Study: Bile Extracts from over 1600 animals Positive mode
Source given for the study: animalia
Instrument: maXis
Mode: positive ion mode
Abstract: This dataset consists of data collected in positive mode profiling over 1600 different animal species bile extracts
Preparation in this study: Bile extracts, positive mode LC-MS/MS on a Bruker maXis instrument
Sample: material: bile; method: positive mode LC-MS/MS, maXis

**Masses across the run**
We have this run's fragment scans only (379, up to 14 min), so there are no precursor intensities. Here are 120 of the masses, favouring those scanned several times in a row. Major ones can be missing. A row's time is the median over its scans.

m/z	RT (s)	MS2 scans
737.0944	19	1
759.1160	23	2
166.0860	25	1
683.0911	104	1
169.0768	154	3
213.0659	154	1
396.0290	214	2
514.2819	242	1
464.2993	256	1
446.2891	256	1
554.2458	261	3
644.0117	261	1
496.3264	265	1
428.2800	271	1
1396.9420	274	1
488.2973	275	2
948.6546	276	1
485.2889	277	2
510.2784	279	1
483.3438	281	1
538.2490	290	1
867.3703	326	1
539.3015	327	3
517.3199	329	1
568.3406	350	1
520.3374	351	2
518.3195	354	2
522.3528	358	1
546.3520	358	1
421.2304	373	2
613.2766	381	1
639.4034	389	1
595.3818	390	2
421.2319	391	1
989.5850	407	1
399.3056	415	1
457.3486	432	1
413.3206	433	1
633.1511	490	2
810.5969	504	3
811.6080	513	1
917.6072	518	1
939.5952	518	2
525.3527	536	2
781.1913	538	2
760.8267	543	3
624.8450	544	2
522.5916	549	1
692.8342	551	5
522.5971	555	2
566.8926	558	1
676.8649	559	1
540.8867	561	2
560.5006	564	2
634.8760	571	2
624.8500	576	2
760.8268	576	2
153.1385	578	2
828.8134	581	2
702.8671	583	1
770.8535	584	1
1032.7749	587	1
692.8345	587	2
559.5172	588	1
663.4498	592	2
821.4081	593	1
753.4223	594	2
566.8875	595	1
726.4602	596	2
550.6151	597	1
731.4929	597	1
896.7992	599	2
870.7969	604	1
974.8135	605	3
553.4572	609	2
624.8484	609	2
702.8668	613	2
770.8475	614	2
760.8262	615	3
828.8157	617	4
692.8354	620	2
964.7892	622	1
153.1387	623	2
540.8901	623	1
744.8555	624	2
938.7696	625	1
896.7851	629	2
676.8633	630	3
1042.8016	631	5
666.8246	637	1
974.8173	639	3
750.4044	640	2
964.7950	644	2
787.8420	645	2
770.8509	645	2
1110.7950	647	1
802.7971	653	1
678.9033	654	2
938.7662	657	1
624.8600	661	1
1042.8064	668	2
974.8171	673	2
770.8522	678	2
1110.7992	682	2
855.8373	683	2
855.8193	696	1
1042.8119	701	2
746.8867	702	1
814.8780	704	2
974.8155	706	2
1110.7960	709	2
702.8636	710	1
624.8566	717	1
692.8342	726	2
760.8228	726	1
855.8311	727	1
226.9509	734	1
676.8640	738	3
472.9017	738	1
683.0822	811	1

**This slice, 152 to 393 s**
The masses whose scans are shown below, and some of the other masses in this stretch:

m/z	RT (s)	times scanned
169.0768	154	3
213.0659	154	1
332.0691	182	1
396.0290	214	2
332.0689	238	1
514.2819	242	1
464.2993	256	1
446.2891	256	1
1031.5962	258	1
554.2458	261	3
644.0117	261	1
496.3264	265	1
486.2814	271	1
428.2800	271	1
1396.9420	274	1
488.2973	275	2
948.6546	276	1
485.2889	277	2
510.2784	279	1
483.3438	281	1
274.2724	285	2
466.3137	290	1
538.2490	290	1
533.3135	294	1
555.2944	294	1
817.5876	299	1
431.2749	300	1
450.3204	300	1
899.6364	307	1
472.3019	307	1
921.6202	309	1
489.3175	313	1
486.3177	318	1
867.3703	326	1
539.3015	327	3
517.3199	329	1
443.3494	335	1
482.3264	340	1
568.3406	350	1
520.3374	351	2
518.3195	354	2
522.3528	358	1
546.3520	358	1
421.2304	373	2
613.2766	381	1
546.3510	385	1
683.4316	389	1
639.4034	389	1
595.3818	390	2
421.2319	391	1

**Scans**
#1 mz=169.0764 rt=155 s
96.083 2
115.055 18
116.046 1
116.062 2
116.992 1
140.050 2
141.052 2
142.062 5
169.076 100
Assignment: [M+H]+ of C11H8N2; best candidate, uncertain: Norharman, c1ccc2c(c1)[nH]c1cnccc12. Likely class: Indoles and derivatives.
Peak formulas, by exact mass: 115.055 = C9H7+ (C2H2N2 lost); 140.050 = C10H6N+ (CH3N lost); 169.076 = C11H9N2+ (precursor)
Candidates for C11H8N2 [M+H]+, with the chance of each: Norharman, c1ccc2c(c1)[nH]c1cnccc12 (61%); Carboline, c1ccc2c(c1)[nH]c1ncccc12 (4%); none of these (35%)

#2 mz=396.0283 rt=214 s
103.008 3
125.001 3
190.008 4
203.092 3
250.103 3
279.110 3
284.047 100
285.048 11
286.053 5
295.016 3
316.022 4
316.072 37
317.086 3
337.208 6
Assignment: C15H14N3O6S2+; most likely C15H13N3O6S2 as [M+H]+. No structure assigned.
Peak formulas, by exact mass: 284.047 = C14H10N3O2S+; 285.048 = C14H9N2O5+; 316.022 = C14H10N3O2S2+ (CH4O4 lost); 316.072 = C15H14N3O3S+ (SO3 lost)

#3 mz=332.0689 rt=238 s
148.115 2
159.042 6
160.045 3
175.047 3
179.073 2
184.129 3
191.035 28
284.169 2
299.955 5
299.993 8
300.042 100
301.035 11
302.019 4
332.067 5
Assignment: [M+H]+ of C15H13N3O4S; best candidate, uncertain: COC(=O)Nc1nc2ccc(S(=O)(=O)c3ccccc3)cc2[nH]1.
Peak formulas, by exact mass: 191.035 = C10H7O4+; 300.042 = C14H10N3O3S+ (CH4O lost); 332.067 = C15H14N3O4S+ (precursor)
Candidates for C15H13N3O4S [M+H]+, with the chance of each: COC(=O)Nc1nc2ccc(S(=O)(=O)c3ccccc3)cc2[nH]1 (53%); none of these (47%)

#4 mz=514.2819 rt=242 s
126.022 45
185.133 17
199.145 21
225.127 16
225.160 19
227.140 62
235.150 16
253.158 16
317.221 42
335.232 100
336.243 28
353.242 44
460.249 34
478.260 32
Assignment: [M+H]+ of C26H43NO7S; best candidate, uncertain: 7-oxo-taurodeoxycholate, CC(CCC(=O)NCCS(=O)(=O)O)C1CCC2C3C(=O)CC4CC(O)CCC4(C)C3CC(O)C12C. Likely class: Steroids and steroid derivatives.
Peak formulas, by exact mass: 126.022 = C2H8NO3S+; 185.133 = C14H17+; 225.127 = C16H17O+; 253.158 = C18H21O+; 460.249 = C26H38NO4S+ (3 H2O lost); 478.260 = C26H40NO5S+ (2 H2O lost)
Candidates for C26H43NO7S [M+H]+, with the chance of each: 7-oxo-taurodeoxycholate, CC(CCC(=O)NCCS(=O)(=O)O)C1CCC2C3C(=O)CC4CC(O)CCC4(C)C3CC(O)C12C (52%); none of these (48%)

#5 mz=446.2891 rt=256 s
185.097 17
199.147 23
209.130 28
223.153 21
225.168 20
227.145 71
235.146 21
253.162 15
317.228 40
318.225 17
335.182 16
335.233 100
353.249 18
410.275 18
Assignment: [M+H-H2O]+ of C26H41NO6; best candidate, uncertain: 7-oxo-glycodeoxycholate, CC(CCC(=O)NCC(=O)O)C1CCC2C3C(=O)CC4CC(O)CCC4(C)C3CC(O)C12C. Likely class: Steroids and steroid derivatives.
Peak formulas, by exact mass: 185.097 = C13H13O+; 199.147 = C15H19+; 209.130 = C16H17+; 223.153 = C10H23O5+; 227.145 = C16H19O+; 235.146 = C18H19+; 317.228 = C24H29+; 318.225 = C16H32NO5+; 335.182 = C19H27O5+; 335.233 = C24H31O+; 353.249 = C24H33O2+ (C2H7NO3 lost)
Candidates for C26H41NO6 [M+H-H2O]+, with the chance of each: 7-oxo-glycodeoxycholate, CC(CCC(=O)NCC(=O)O)C1CCC2C3C(=O)CC4CC(O)CCC4(C)C3CC(O)C12C (50%); none of these (50%)

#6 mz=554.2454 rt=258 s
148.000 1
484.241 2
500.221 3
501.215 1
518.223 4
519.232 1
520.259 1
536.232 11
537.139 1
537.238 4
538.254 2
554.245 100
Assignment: Ion formula probably C29H36N3O8+. This scan alone may not settle the call.

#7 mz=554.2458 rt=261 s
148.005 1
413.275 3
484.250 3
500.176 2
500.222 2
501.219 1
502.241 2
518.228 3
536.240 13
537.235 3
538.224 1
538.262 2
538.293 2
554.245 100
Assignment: Ion formula probably C29H36N3O8+. This scan alone may not settle the call.
Peak formulas, by exact mass: 500.222 = C29H30N3O5+ (3 H2O lost); 501.219 = C26H33N2O8+ (C3H3N lost); 518.228 = C29H32N3O6+ (2 H2O lost); 536.240 = C29H34N3O7+ (H2O lost); 554.245 = C29H36N3O8+ (precursor)

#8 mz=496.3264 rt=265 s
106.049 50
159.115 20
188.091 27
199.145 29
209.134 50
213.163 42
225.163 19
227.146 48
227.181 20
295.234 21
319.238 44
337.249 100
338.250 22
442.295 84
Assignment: Likely Ser-CA, CC(CCC(=O)NC(CO)C(=O)O)C1CCC2C3C(O)CC4CC(O)CCC4(C)C3CC(O)C12C or a close isomer (C27H45NO7, [M+H]+). Likely class: Steroids and steroid derivatives.
Peak formulas, by exact mass: 106.049 = C3H8NO3+; 159.115 = C12H15+; 188.091 = C8H14NO4+; 209.134 = C16H17+; 213.163 = C16H21+; 225.163 = C17H21+; 227.181 = C17H23+; 337.249 = C24H33O+; 442.295 = C27H40NO4+ (3 H2O lost)
Candidates for C27H45NO7 [M+H]+, with the chance of each: Ser-CA, CC(CCC(=O)NC(CO)C(=O)O)C1CCC2C3C(O)CC4CC(O)CCC4(C)C3CC(O)C12C (33%); none of these (67%)

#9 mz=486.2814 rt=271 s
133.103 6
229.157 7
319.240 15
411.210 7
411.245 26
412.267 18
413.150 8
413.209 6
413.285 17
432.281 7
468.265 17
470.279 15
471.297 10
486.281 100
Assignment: Ion formula probably C26H41NNaO6+. This scan alone may not settle the call.

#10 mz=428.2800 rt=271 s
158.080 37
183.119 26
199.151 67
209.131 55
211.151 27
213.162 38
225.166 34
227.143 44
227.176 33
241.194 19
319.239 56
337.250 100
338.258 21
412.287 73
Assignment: Ion formula probably C26H38NO4+. Possibly formed in the source.
Peak formulas, by exact mass: 158.080 = C7H12NO3+; 209.131 = C16H17+; 213.162 = C16H21+; 227.143 = C16H19O+; 241.194 = C18H25+; 319.239 = C24H31+; 337.250 = C24H33O+ (C2H5NO3 lost)

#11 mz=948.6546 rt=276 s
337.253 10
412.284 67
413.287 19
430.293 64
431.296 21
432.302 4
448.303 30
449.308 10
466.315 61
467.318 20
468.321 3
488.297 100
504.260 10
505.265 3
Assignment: Ion formula probably C52H90N3O12+. Another ion of the same compound would help confirm this.
Peak formulas, by exact mass: 337.253 = C24H33O+

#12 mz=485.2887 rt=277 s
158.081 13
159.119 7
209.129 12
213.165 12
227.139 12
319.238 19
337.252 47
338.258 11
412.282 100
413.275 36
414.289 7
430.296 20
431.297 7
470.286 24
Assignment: Ion formula probably C26H45O6S+. This scan alone may not settle the call.
Peak formulas, by exact mass: 159.119 = C9H19S+; 213.165 = C16H21+

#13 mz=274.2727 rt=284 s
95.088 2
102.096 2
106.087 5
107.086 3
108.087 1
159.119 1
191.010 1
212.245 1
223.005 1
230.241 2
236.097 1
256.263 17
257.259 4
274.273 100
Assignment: Ion formula probably C16H36NO2+.
Peak formulas, by exact mass: 106.087 = C4H12NO2+; 107.086 = C8H11+; 256.263 = C16H34NO+ (H2O lost); 274.273 = C16H36NO2+ (precursor)

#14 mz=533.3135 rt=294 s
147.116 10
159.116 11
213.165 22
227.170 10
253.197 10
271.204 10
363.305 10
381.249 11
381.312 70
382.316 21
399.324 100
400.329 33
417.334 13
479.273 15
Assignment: Ion formula probably C27H49O8S+. This scan alone may not settle the call. Much of the strong signal is not assigned to this ion.

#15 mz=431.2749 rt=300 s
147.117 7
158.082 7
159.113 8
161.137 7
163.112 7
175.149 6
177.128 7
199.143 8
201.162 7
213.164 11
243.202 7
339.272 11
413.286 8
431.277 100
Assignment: Ion formula probably C24H40NaO5+. This scan alone may not settle the call.

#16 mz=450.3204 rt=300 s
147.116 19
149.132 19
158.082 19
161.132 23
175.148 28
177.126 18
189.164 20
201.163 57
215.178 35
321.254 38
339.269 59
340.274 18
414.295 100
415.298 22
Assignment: Composition C26H44NO5+; not identified further. Likely class: Steroids and steroid derivatives.
Peak formulas, by exact mass: 147.116 = C11H15+; 149.132 = C11H17+; 158.082 = C7H12NO3+; 161.132 = C12H17+; 175.148 = C13H19+; 177.126 = C12H17O+; 189.164 = C14H21+; 201.163 = C15H21+; 215.178 = C16H23+; 321.254 = C24H33+; 339.269 = C24H35O+

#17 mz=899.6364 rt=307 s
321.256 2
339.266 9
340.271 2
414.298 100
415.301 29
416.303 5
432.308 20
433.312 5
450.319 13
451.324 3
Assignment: Ion formula probably C52H87N2O10+. This scan alone may not settle the call.
Peak formulas, by exact mass: 414.298 = C26H40NO3+; 432.308 = C26H42NO4+
Candidates for C26H43NO5 [2M+H]+, with the chance of each: glycodeoxycholic acid, CC(CCC(=O)NCC(=O)O)C1CCC2C3CCC4CC(O)CCC4(C)C3CC(O)C12C (25%); Glycoursodeoxycholic acid, CC(CCC(=O)NCC(=O)O)C1CCC2C3C(O)CC4CC(O)CCC4(C)C3CCC12C (21%); Glycohyodeoxycholic acid, CC(CCC(=O)NCC(=O)O)C1CCC2C3CC(O)C4CC(O)CCC4(C)C3CCC12C (3%); none of these (51%)

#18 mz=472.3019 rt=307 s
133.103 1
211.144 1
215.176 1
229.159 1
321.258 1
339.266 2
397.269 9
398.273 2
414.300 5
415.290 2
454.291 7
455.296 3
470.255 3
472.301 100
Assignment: [M+Na]+ of C26H43NO5; best candidate, uncertain: glycodeoxycholic acid, CC(CCC(=O)NCC(=O)O)C1CCC2C3CCC4CC(O)CCC4(C)C3CC(O)C12C. Likely class: Steroids and steroid derivatives.
Peak formulas, by exact mass: 229.159 = C16H21O+; 321.258 = C24H33+; 397.269 = C24H38NaO3+ (C2H5NO2 lost); 454.291 = C26H41NNaO4+ (H2O lost); 472.301 = C26H43NNaO5+ (precursor)
Candidates for C26H43NO5 [M+Na]+, with the chance of each: glycodeoxycholic acid, CC(CCC(=O)NCC(=O)O)C1CCC2C3CCC4CC(O)CCC4(C)C3CC(O)C12C (61%); CC(CCC(=O)NCC(=O)O)C1CCC2C3C(O)CC4CCCCC4(C)C3CC(O)C12C (in silico) (3%); none of these (36%)

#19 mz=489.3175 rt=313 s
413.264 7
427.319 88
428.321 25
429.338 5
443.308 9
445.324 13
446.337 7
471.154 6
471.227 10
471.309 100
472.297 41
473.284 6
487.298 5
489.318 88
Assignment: C27H46NaO6+; most likely C27H46O6 as [M+Na]+. No structure assigned. Likely class: Steroids and steroid derivatives.
Peak formulas, by exact mass: 427.319 = C26H44NaO3+ (CH2O3 lost); 443.308 = C26H44NaO4+ (CH2O2 lost); 445.324 = C26H46NaO4+ (CO2 lost); 471.309 = C27H44NaO5+ (H2O lost); 473.284 = C26H42NaO6+ (CH4 lost); 489.318 = C27H46NaO6+ (precursor)
Candidates for C27H46O6 [M+Na]+, with the chance of each: CC(CCC(O)C(C)C(=O)O)C1CCC2C3C(O)CC4CC(O)CCC4(C)C3CC(O)C12C (7%); CC(CCCC(C)(O)C(=O)O)C1CCC2C3C(O)CC4CC(O)CCC4(C)C3CC(O)C12C (5%); none of these (88%)

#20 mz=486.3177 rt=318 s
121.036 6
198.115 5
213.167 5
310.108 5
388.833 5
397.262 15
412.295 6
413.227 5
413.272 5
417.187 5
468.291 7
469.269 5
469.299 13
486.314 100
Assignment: Ion formula probably C27H45NNaO5+. This scan alone may not settle the call.

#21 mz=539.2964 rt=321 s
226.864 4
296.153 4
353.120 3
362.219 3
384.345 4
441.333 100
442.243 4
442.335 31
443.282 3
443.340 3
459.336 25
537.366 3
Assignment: C27H48NaO7S+; most likely C27H48O7S as [M+Na]+. No structure assigned. Likely class: Steroids and steroid derivatives. This scan alone may not settle the call.
Peak formulas, by exact mass: 441.333 = C27H46NaO3+ (H2O4S lost)
Candidates for C27H48O7S [M+Na]+, with the chance of each: CC(CO)CCCC(C)C1CCC2C3C(O)CC4C(O)C(OS(=O)(=O)O)CCC4(C)C3CCC12C (5%); CC(C)C(CCC(C)C1CC(O)C2C3CC(O)C4CC(O)CCC4(C)C3CCC12C)OS(=O)(=O)O (5%); none of these (90%)

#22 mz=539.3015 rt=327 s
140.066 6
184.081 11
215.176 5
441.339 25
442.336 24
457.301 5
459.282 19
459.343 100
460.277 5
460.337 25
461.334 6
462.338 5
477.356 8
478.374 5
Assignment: Ion formula probably C27H48NaO7S+. Likely class: Steroids and steroid derivatives.
Peak formulas, by exact mass: 457.301 = C25H45O5S+ (C2H3NaO2 lost); 459.343 = C27H48NaO4+ (SO3 lost)

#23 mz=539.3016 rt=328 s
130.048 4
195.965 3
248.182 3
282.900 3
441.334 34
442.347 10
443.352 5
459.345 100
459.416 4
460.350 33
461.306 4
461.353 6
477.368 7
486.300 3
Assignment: C27H48NaO7S+; most likely C27H48O7S as [M+Na]+. No structure assigned. Likely class: Steroids and steroid derivatives.
Peak formulas, by exact mass: 441.334 = C27H46NaO3+ (H2O4S lost); 443.352 = C27H48NaO3+ (O4S lost); 459.345 = C27H48NaO4+ (SO3 lost)

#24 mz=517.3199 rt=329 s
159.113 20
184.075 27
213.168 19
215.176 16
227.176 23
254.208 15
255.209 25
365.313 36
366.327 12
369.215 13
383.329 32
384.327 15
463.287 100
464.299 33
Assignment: Comes out with scan 21, and together they fit one molecule, C27H48O7S, as [M+Na]+ there and [M+H]+ here. That would make the ion C27H49O7S+.

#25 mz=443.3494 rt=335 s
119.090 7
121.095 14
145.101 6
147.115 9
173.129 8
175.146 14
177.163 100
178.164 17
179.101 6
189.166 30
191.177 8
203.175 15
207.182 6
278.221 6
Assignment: Ion formula probably C29H47O3+. This scan alone may not settle the call.
Peak formulas, by exact mass: 145.101 = C11H13+; 147.115 = C11H15+; 177.163 = C13H21+

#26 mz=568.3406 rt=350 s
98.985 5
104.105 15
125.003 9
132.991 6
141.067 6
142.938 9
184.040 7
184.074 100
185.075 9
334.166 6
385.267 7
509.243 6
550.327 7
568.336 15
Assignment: A weak lead: LPC 22:6, C30H50NO7P, [M+H]+.
Peak formulas, by exact mass: 98.985 = H4O4P+; 141.067 = C4H14O3P+; 184.040 = C11H6NO2+; 550.327 = C30H49NO6P+ (H2O lost); 568.336 = C30H51NO7P+ (precursor)

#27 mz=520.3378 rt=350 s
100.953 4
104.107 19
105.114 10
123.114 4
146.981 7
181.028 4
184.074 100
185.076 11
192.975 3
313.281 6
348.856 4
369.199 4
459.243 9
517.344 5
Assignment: C26H51NO7P+; most likely C26H50NO7P as [M+H]+. No structure assigned. Likely class: Glycerophospholipids. This scan alone may not settle the call.
Peak formulas, by exact mass: 104.107 = C5H14NO+

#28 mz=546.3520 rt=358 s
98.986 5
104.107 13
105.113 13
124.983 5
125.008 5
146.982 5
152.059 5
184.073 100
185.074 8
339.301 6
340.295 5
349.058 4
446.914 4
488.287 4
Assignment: A weak lead: LPC 20:3, C28H52NO7P, [M+H]+.
Peak formulas, by exact mass: 104.107 = C5H14NO+; 184.073 = C5H15NO4P+

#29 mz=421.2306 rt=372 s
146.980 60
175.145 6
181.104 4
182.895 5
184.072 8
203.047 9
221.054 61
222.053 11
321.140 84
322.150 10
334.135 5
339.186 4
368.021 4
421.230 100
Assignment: C18H39NaO7P+; most likely C18H39O7P as [M+Na]+. No structure assigned. Likely class: Organic phosphoric acids and derivatives.
Peak formulas, by exact mass: 146.980 = C2H5NaO4P+; 221.054 = C6H15NaO5P+; 421.230 = C18H39NaO7P+ (precursor)
Candidates for C18H39O7P [M+Na]+, with the chance of each: Tri(butoxyethyl)phosphate, CCCCOCCOP(=O)(OCCOCCCC)OCCOCCCC (17%); none of these (83%)

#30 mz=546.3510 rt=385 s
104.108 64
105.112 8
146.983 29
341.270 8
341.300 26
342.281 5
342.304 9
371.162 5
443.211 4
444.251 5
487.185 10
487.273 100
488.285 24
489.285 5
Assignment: A weak lead: LPC 18:0, C26H54NO7P, [M+Na]+.

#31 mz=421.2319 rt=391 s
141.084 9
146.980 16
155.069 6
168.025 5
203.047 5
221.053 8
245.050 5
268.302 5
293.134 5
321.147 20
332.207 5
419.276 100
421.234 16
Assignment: Ion formula probably C18H39NaO7P+. Much of the strong signal is not assigned to this ion.

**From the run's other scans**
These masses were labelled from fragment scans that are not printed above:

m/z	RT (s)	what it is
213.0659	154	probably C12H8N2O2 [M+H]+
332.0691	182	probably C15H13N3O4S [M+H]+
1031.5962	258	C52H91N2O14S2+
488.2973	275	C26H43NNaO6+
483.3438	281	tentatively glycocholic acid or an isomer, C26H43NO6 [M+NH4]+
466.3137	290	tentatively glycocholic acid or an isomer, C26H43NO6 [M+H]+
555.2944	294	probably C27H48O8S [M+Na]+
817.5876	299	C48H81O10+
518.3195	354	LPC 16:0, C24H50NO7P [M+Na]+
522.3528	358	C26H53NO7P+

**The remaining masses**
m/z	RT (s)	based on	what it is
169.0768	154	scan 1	tentatively Norharman, C11H8N2 [M+H]+
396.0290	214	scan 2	probably C15H13N3O6S2 [M+H]+
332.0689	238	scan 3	tentatively COC(=O)Nc1nc2ccc(S(=O)(=O)c3ccccc3)cc2[nH]1, C15H13N3O4S [M+H]+
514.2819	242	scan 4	tentatively 7-oxo-taurodeoxycholate, C26H43NO7S [M+H]+
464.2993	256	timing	probably [M+H]+ of the molecule that gives 446.2891 (tentatively 7-oxo-glycodeoxycholate)
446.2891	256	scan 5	tentatively 7-oxo-glycodeoxycholate, C26H41NO6 [M+H-H2O]+
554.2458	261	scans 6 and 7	tentatively C29H36N3O8+
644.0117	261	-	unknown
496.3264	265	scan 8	likely Ser-CA or an isomer, C27H45NO7 [M+H]+
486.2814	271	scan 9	tentatively C26H41NNaO6+
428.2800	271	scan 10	tentatively C26H38NO4+
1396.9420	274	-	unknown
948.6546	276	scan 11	tentatively C52H90N3O12+
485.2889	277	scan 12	tentatively C26H45O6S+
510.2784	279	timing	probably [M+2Na-H]+ of the molecule that gives 483.3438 (tentatively glycocholic acid or an isomer)
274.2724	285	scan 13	tentatively C16H36NO2+
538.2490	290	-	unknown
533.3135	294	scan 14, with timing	probably [M+H]+ of the molecule that gives 555.2944 (C27H48O8S)
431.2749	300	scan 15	tentatively C24H40NaO5+
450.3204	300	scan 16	C26H44NO5+
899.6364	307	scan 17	tentatively C52H87N2O10+
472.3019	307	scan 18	tentatively glycodeoxycholic acid, C26H43NO5 [M+Na]+
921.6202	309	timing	probably [2M+Na]+ of the molecule that gives 472.3019 (tentatively glycodeoxycholic acid)
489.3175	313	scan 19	probably C27H46O6 [M+Na]+
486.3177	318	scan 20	tentatively C27H45NNaO5+
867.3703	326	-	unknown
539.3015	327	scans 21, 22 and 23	probably C27H48O7S [M+Na]+
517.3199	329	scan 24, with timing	probably [M+H]+ of the molecule that gives 539.3015 (C27H48O7S)
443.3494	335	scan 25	tentatively C29H47O3+
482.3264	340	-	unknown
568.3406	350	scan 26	tentatively LPC 22:6, C30H50NO7P [M+H]+
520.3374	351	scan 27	probably C26H50NO7P [M+H]+
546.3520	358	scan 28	tentatively LPC 20:3, C28H52NO7P [M+H]+
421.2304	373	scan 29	probably C18H39O7P [M+Na]+
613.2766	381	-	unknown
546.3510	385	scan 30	tentatively LPC 18:0, C26H54NO7P [M+Na]+
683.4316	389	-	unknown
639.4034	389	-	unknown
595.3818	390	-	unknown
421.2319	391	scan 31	tentatively C18H39NaO7P+ (the spectrum may be mixed)

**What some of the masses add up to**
- At 256 s, 2 masses probably come from one molecule, tentatively 7-oxo-glycodeoxycholate (C26H41NO6): 446.2891 [M+H-H2O]+ and 464.2993 [M+H]+.
- At 281 s, 2 masses probably come from one molecule, tentatively glycocholic acid or an isomer (C26H43NO6): 483.3438 [M+NH4]+ and 510.2784 [M+2Na-H]+.
- At 294 s, 2 masses probably come from one molecule, C27H48O8S: 555.2944 [M+Na]+ and 533.3135 [M+H]+.
- At 307 s, 2 masses probably come from one molecule, tentatively glycodeoxycholic acid (C26H43NO5): 472.3019 [M+Na]+ and 921.6202 [2M+Na]+.
- At 327 s, 2 masses probably come from one molecule, C27H48O7S: 539.3015 [M+Na]+ and 517.3199 [M+H]+.